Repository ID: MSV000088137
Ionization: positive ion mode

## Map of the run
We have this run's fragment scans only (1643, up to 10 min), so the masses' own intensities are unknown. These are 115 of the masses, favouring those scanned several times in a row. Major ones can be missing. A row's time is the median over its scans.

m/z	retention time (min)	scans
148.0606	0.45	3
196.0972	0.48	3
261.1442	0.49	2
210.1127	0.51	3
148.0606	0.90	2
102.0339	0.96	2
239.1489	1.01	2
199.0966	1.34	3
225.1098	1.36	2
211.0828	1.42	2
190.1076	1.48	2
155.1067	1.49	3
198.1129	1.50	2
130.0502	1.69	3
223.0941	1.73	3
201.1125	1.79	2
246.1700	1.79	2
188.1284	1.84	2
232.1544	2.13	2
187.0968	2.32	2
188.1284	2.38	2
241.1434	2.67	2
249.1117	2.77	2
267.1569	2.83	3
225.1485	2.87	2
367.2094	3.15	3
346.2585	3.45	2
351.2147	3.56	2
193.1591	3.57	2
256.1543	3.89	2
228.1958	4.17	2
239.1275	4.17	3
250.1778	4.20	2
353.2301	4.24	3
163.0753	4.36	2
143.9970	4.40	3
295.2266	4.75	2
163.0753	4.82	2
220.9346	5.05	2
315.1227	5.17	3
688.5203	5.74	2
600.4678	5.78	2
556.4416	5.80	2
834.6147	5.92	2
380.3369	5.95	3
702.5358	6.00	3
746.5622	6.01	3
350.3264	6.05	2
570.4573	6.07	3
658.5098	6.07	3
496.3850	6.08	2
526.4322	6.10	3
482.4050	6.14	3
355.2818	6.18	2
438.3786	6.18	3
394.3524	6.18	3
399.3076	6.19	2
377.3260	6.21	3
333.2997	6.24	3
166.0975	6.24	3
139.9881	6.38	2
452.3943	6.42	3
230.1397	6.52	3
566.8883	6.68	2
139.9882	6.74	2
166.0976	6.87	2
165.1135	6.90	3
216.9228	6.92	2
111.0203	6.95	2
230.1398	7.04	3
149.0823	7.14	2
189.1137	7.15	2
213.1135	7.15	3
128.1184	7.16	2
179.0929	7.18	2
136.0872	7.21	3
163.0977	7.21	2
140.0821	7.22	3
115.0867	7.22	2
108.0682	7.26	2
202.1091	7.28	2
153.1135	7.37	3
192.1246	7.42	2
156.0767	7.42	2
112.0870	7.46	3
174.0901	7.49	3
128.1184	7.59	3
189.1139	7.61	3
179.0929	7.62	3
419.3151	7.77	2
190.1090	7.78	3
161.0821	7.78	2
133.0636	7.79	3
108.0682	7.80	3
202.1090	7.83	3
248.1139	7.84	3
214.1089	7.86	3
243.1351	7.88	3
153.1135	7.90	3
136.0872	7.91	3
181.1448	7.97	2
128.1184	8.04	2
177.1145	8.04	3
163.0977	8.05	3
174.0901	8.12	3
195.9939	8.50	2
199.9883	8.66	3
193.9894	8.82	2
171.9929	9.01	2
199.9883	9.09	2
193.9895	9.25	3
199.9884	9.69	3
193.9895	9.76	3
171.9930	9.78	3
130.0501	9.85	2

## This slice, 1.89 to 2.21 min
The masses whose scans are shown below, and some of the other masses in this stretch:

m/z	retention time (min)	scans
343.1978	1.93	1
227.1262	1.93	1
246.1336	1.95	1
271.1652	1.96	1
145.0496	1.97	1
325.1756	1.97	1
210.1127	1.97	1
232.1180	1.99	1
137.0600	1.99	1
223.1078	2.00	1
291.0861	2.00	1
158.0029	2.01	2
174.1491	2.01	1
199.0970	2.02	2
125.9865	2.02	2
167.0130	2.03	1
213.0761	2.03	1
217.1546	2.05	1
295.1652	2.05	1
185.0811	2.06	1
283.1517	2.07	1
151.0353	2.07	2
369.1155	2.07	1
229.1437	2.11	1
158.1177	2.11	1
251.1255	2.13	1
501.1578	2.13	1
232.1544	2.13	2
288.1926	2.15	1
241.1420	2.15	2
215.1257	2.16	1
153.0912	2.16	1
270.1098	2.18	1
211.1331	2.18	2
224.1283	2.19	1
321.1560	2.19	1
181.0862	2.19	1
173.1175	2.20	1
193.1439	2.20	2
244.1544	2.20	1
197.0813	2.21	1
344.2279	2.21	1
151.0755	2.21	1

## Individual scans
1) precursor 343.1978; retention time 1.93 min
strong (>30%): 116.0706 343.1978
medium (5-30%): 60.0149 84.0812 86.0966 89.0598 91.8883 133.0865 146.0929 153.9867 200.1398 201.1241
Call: Likely formula C15H26N4O5 ([M+H]+, ion C15H27N4O5+).
Fragment ions: m/z 84.0812 C5H10N+; m/z 86.0966 C5H12N+; m/z 89.0598 C4H9O2+; m/z 116.0706 C5H10NO2+; m/z 133.0865 C6H13O3+; m/z 146.0929 C5H12N3O2+; m/z 200.1398 C9H18N3O2+; m/z 201.1241 C9H17N2O3+; m/z 343.1978 C15H27N4O5+ precursor

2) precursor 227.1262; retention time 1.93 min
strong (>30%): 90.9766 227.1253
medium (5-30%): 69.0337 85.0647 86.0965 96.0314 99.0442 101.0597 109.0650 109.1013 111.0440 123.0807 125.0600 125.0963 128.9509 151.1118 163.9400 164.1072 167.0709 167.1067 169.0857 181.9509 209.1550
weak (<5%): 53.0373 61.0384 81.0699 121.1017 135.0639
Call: Fragments with one fitting formula: 167.0709 C9H11O3+, 151.1118 C10H15O+, 125.0963 C8H13O+, 125.0600 C7H9O2+, 123.0807 C8H11O+, 111.0440 C6H7O2+, 109.1013 C8H13+, 109.0650 C7H9O+, 101.0597 C5H9O2+, 99.0442 C5H7O2+, 86.0965 C5H12N+, 85.0647 C5H9O+, 81.0699 C6H9+, 69.0337 C4H5O+. Formula: undetermined. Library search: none.

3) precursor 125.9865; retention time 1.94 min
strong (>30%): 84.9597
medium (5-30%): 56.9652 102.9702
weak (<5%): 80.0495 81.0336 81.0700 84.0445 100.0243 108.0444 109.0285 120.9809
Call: Reads as calcium adduct ion (CaC3H4NO2+).

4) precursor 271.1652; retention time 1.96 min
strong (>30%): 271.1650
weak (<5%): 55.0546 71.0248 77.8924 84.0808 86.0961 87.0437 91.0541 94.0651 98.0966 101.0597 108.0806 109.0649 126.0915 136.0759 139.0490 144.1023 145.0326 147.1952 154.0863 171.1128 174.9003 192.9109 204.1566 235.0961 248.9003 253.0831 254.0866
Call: Best ion formula, uncertain: C13H23N2O4+. A better scan would help confirm this.
Fragment ions: m/z 55.0546 C4H7+; m/z 71.0248 C2H3N2O+; m/z 84.0808 C5H10N+; m/z 86.0961 C5H12N+; m/z 87.0437 C4H7O2+; m/z 91.0541 C7H7+; m/z 94.0651 C6H8N+; m/z 98.0966 C6H12N+; m/z 101.0597 C5H9O2+; m/z 108.0806 C7H10N+; m/z 109.0649 C7H9O+; m/z 126.0915 C7H12NO+; m/z 136.0759 C8H10NO+; m/z 144.1023 C7H14NO2+; m/z 154.0863 C8H12NO2+; m/z 171.1128 C8H15N2O2+; m/z 271.1650 C13H23N2O4+ precursor

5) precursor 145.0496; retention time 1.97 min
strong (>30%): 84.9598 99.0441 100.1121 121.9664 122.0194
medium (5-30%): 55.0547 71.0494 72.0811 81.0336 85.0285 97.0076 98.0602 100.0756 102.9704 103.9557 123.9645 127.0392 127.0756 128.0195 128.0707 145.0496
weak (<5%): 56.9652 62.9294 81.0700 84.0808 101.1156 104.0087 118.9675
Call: Ion formula C6H9O4+; adduct and structure open. Much of the strong signal is not assigned to this ion.

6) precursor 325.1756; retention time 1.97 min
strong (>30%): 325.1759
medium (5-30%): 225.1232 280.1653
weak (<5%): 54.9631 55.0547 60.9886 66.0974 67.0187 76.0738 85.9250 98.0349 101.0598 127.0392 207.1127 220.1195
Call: Best ion formula, uncertain: C16H25N2O5+.
Candidates for C16H24N2O5 [M+H]+, with the chance of each: CC(C)(C)OC(=O)NC(CO)CNC(=O)OCc1ccccc1 (0.17); Z-DAP(BOC)-OL, CC(C)(C)OC(=O)NCC(CO)NC(=O)OCc1ccccc1 (0.11); something else (0.72)
Fragment ions: m/z 55.0547 C4H7+; m/z 67.0187 C4H3O+; m/z 101.0598 C5H9O2+; m/z 127.0392 C6H7O3+; m/z 207.1127 C11H15N2O2+; m/z 225.1232 C11H17N2O3+; m/z 325.1759 C16H25N2O5+ precursor

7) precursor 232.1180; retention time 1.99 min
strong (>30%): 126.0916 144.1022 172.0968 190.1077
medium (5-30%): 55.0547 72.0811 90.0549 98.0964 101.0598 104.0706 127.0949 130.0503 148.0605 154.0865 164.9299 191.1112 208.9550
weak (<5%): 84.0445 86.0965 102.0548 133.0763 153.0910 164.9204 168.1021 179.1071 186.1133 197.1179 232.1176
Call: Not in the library, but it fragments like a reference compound (CC(=O)OC(C)C(NC(C)C(=O)O)C(=O)O) offset by -1.9793 = +CH2 -O. Formula C10H17NO5, [M+H]+. Treat the relationship as a lead only.
Fragment ions: m/z 84.0445 C4H6NO+; m/z 98.0964 C6H12N+; m/z 102.0548 C4H8NO2+; m/z 126.0916 C7H12NO+; m/z 130.0503 C5H8NO3+; m/z 144.1022 C7H14NO2+ (C3H4O3 lost); m/z 154.0865 C8H12NO2+ (C2H6O3 lost); m/z 172.0968 C8H14NO3+ (C2H4O2 lost); m/z 186.1133 C9H16NO3+ (CH2O2 lost); m/z 190.1077 C8H16NO4+ (C2H2O lost); m/z 232.1176 C10H18NO5+ precursor

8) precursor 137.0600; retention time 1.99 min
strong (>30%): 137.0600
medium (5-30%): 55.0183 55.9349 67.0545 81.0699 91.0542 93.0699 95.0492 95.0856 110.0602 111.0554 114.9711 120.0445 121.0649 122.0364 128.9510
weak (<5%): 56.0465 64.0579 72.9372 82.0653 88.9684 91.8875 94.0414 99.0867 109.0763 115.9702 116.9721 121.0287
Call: Ion formula C8H9O2+; adduct and structure open.

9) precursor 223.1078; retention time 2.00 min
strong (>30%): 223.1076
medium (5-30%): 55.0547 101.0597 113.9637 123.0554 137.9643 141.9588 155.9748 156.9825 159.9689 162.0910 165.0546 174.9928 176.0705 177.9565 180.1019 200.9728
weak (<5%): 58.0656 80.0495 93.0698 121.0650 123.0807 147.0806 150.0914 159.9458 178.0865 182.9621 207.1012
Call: [M]+ of C11H15N2O3; best candidate, uncertain: 5-(3-carbamoylpyridin-1-ium-1-yl)pentanoic acid, NC(=O)c1ccc[n+](CCCCC(=O)O)c1.

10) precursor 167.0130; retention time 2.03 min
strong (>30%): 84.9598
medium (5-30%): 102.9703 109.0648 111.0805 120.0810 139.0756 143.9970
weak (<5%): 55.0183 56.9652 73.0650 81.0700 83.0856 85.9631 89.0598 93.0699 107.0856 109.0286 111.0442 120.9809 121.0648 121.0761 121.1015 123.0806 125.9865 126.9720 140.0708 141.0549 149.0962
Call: Reads as calcium adduct ion (CaC5H7N2O2+).

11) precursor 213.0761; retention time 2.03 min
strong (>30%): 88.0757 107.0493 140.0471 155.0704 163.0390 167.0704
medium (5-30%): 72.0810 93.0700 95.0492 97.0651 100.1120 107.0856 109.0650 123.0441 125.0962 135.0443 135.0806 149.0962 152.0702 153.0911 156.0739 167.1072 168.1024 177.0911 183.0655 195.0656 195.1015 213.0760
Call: [M+H]+ of C10H12O5; best candidate, uncertain: Danielone, COc1cc(C(=O)CO)cc(OC)c1O.
Candidates for C10H12O5 [M+H]+, with the chance of each: Danielone, COc1cc(C(=O)CO)cc(OC)c1O (0.62); something else (0.38)
Fragment ions: m/z 93.0700 C7H9+; m/z 95.0492 C6H7O+; m/z 97.0651 C6H9O+; m/z 107.0493 C7H7O+; m/z 107.0856 C8H11+; m/z 109.0650 C7H9O+; m/z 123.0441 C7H7O2+ (C3H6O3 lost); m/z 125.0962 C8H13O+ (C2O4 lost); m/z 135.0443 C8H7O2+ (C2H6O3 lost); m/z 135.0806 C9H11O+ (CH2O4 lost); m/z 140.0471 C7H8O3+•; m/z 155.0704 C8H11O3+ (C2H2O2 lost); m/z 163.0390 C9H7O3+; m/z 167.0704 C9H11O3+ (CH2O2 lost); m/z 183.0655 C9H11O4+ (CH2O lost); m/z 195.0656 C10H11O4+ (H2O lost); m/z 213.0760 C10H13O5+ precursor

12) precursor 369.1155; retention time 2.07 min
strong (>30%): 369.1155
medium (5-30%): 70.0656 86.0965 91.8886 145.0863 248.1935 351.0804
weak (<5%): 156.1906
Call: [M+Na]+ of C19H23ClN2S; best candidate, uncertain: Chlorproethazine, CCN(CC)CCCN1c2ccccc2Sc2ccc(Cl)cc21.
Candidates for C19H23ClN2S [M+Na]+, with the chance of each: Chlorproethazine, CCN(CC)CCCN1c2ccccc2Sc2ccc(Cl)cc21 (0.61); something else (0.39)
Fragment ions: m/z 70.0656 C4H8N+; m/z 86.0965 C5H12N+; m/z 369.1155 C19H23ClN2NaS+ precursor

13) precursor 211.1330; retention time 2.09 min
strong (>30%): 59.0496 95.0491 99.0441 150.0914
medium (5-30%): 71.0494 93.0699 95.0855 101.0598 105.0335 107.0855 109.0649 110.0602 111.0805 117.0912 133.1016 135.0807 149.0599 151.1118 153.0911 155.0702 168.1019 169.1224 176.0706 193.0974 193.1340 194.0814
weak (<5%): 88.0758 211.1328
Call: Likely formula C12H18O3 ([M+H]+, ion C12H19O3+).
Fragment ions: m/z 59.0496 C3H7O+; m/z 71.0494 C4H7O+; m/z 93.0699 C7H9+; m/z 95.0491 C6H7O+; m/z 95.0855 C7H11+; m/z 99.0441 C5H7O2+; m/z 101.0598 C5H9O2+; m/z 105.0335 C7H5O+; m/z 107.0855 C8H11+; m/z 109.0649 C7H9O+; m/z 111.0805 C7H11O+; m/z 117.0912 C6H13O2+ (C6H6O lost); m/z 133.1016 C10H13+ (C2H6O3 lost); m/z 135.0807 C9H11O+ (C3H8O2 lost); m/z 149.0599 C9H9O2+; m/z 151.1118 C10H15O+ (C2H4O2 lost); m/z 153.0911 C9H13O2+ (C3H6O lost); m/z 155.0702 C8H11O3+ (C4H8 lost); m/z 169.1224 C10H17O2+ (C2H2O lost); m/z 211.1328 C12H19O3+ precursor

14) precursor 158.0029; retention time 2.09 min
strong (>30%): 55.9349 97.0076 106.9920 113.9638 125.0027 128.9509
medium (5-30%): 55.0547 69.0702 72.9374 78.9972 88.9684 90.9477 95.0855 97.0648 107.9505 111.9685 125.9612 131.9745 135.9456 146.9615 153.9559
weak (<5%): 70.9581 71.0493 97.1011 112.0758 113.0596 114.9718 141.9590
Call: Reads as iron adduct ion (FeC5H10O2+).

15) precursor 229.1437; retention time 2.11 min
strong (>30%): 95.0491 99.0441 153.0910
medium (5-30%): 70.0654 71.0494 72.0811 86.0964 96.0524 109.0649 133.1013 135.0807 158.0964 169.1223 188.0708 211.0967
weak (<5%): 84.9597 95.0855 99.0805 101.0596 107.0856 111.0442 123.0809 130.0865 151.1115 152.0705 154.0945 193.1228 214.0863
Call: Mass differences fit C2H4O2 to 169.1223. Fragments with one fitting formula: 169.1223 C10H17O2+, 158.0964 C11H12N+, 109.0649 C7H9O+, 99.0441 C5H7O2+, 95.0491 C6H7O+, 86.0964 C5H12N+, 72.0811 C4H10N+, 71.0494 C4H7O+, 70.0654 C4H8N+. Formula: undetermined. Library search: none.

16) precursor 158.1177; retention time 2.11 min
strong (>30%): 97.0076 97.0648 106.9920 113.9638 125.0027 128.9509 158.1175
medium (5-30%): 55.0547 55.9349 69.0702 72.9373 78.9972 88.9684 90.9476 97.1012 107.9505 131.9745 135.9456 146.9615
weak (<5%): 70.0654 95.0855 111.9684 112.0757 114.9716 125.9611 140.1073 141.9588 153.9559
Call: Ion formula C8H16NO2+; adduct and structure open. Much of the strong signal is not assigned to this ion.

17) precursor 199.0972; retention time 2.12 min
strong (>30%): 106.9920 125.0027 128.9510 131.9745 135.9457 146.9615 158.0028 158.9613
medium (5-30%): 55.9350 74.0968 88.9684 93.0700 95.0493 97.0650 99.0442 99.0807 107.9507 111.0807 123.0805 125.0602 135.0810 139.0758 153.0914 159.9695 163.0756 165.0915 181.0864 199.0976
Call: Best ion formula, uncertain: C10H15O4+. Much of the strong signal is not assigned to this ion.

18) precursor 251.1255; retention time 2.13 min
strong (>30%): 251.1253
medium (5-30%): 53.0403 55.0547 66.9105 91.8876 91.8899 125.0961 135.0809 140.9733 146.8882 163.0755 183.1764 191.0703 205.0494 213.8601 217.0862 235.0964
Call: Best ion formula, uncertain: C12H20NaO4+. A better scan would help confirm this.

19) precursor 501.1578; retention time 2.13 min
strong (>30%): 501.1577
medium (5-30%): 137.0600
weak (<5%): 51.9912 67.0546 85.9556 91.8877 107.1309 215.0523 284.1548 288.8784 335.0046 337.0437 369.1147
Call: Likely formula C20H30O13 ([M+Na]+, ion C20H30NaO13+). A better scan would help confirm this.
Fragment ions: m/z 67.0546 C5H7+; m/z 137.0600 C8H9O2+; m/z 215.0523 C7H12NaO6+; m/z 369.1147 C15H22NaO9+; m/z 501.1577 C20H30NaO13+ precursor

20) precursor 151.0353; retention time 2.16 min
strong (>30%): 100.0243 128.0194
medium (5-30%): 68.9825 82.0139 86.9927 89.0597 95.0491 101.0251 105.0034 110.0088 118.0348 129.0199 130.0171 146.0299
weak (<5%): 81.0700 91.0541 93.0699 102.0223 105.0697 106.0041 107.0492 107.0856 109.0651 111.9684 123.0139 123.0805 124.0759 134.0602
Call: Reads as magnesium adduct ion (MgC5H7N2O2+).

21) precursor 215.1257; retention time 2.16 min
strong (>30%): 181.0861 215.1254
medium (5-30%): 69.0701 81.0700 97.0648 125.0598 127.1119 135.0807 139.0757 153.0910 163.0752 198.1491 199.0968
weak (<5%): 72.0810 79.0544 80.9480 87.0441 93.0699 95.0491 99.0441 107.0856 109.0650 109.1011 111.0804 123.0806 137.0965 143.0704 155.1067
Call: Best ion formula, uncertain: C9H20NaO4+. Another ion of the same compound would help confirm this.

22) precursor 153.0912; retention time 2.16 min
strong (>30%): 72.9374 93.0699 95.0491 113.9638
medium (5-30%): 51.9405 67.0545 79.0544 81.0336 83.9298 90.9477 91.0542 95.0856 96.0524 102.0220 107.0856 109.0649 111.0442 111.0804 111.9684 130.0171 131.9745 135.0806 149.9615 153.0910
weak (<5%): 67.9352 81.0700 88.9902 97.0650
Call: Likely formula C9H12O2 ([M+H]+, ion C9H13O2+). Much of the strong signal is not assigned to this ion.

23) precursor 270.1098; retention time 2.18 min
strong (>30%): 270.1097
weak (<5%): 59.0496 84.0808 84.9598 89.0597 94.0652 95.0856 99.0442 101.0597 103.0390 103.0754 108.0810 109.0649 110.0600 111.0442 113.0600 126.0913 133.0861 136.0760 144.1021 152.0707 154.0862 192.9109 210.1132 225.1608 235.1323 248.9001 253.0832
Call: Mass differences fit NH3 to 253.0832. Fragments with one fitting formula: 154.0862 C8H12NO2+, 152.0707 C8H10NO2+, 144.1021 C7H14NO2+, 136.0760 C8H10NO+, 133.0861 C6H13O3+, 126.0913 C7H12NO+, 113.0600 C6H9O2+, 111.0442 C6H7O2+, 110.0600 C6H8NO+, 109.0649 C7H9O+, 108.0810 C7H10N+, 103.0754 C5H11O2+, 103.0390 C4H7O3+, 101.0597 C5H9O2+, 99.0442 C5H7O2+, 95.0856 C7H11+, 94.0652 C6H8N+, 89.0597 C4H9O2+, 84.0808 C5H10N+, 59.0496 C3H7O+. Commonly read as 136.0760 (tyrosine immonium), 133.0861 (polyethylene glycol unit), 89.0597 (polyethylene glycol unit), though other structures fit. Tentative formulas, best first: C9H21NO6P+, score 0.48; C14H17NNaO3+, score 0.18. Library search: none.

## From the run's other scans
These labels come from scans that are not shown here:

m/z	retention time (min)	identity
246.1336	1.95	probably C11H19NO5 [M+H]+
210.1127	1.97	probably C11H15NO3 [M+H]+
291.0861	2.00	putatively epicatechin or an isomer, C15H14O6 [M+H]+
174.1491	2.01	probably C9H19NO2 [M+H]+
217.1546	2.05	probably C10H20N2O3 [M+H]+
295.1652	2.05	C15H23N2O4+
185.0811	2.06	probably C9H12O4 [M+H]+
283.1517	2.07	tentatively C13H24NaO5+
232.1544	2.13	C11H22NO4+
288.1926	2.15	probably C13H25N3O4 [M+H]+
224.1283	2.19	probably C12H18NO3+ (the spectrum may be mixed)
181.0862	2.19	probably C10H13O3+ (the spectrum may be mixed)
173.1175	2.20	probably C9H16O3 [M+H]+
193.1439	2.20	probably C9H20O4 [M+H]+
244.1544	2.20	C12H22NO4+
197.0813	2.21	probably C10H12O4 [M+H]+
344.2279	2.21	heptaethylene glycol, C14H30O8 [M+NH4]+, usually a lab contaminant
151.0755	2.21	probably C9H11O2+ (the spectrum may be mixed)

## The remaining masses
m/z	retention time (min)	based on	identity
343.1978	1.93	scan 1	probably C15H26N4O5 [M+H]+
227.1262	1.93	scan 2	unlabelled
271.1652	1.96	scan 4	tentatively C13H23N2O4+
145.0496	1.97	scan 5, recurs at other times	probably C6H9O4+ (the spectrum may be mixed) (perhaps background, or a peak's tail)
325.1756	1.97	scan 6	tentatively C16H25N2O5+
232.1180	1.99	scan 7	probably C10H17NO5 [M+H]+
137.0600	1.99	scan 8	probably C8H9O2+
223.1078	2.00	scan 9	tentatively 5-(3-carbamoylpyridin-1-ium-1-yl)pentanoic acid, C11H15N2O3 [M]+
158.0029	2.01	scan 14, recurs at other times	probably an iron adduct ion (perhaps background, or a peak's tail)
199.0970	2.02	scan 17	tentatively C10H15O4+ (the spectrum may be mixed)
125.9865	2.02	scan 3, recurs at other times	probably a calcium adduct ion (perhaps background, or a peak's tail)
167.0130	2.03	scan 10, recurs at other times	probably a calcium adduct ion (perhaps background, or a peak's tail)
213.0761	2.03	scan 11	tentatively Danielone, C10H12O5 [M+H]+
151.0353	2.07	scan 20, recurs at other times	probably a magnesium adduct ion (perhaps background, or a peak's tail)
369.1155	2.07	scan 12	tentatively Chlorproethazine, C19H23ClN2S [M+Na]+
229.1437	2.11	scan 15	unlabelled
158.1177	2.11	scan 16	probably C8H16NO2+ (the spectrum may be mixed)
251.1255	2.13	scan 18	tentatively C12H20NaO4+
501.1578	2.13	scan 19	probably C20H30O13 [M+Na]+
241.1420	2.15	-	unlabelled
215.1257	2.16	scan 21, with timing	probably [M+Na]+ of the molecule that gives 193.1439 (C9H20O4)
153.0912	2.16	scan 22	probably C9H12O2 [M+H]+ (the spectrum may be mixed)
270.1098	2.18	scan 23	unlabelled
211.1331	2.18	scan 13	probably C12H18O3 [M+H]+
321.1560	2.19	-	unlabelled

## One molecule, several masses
- At 2.20 min, 2 masses probably come from one molecule, C9H20O4: 193.1439 [M+H]+ and 215.1257 [M+Na]+.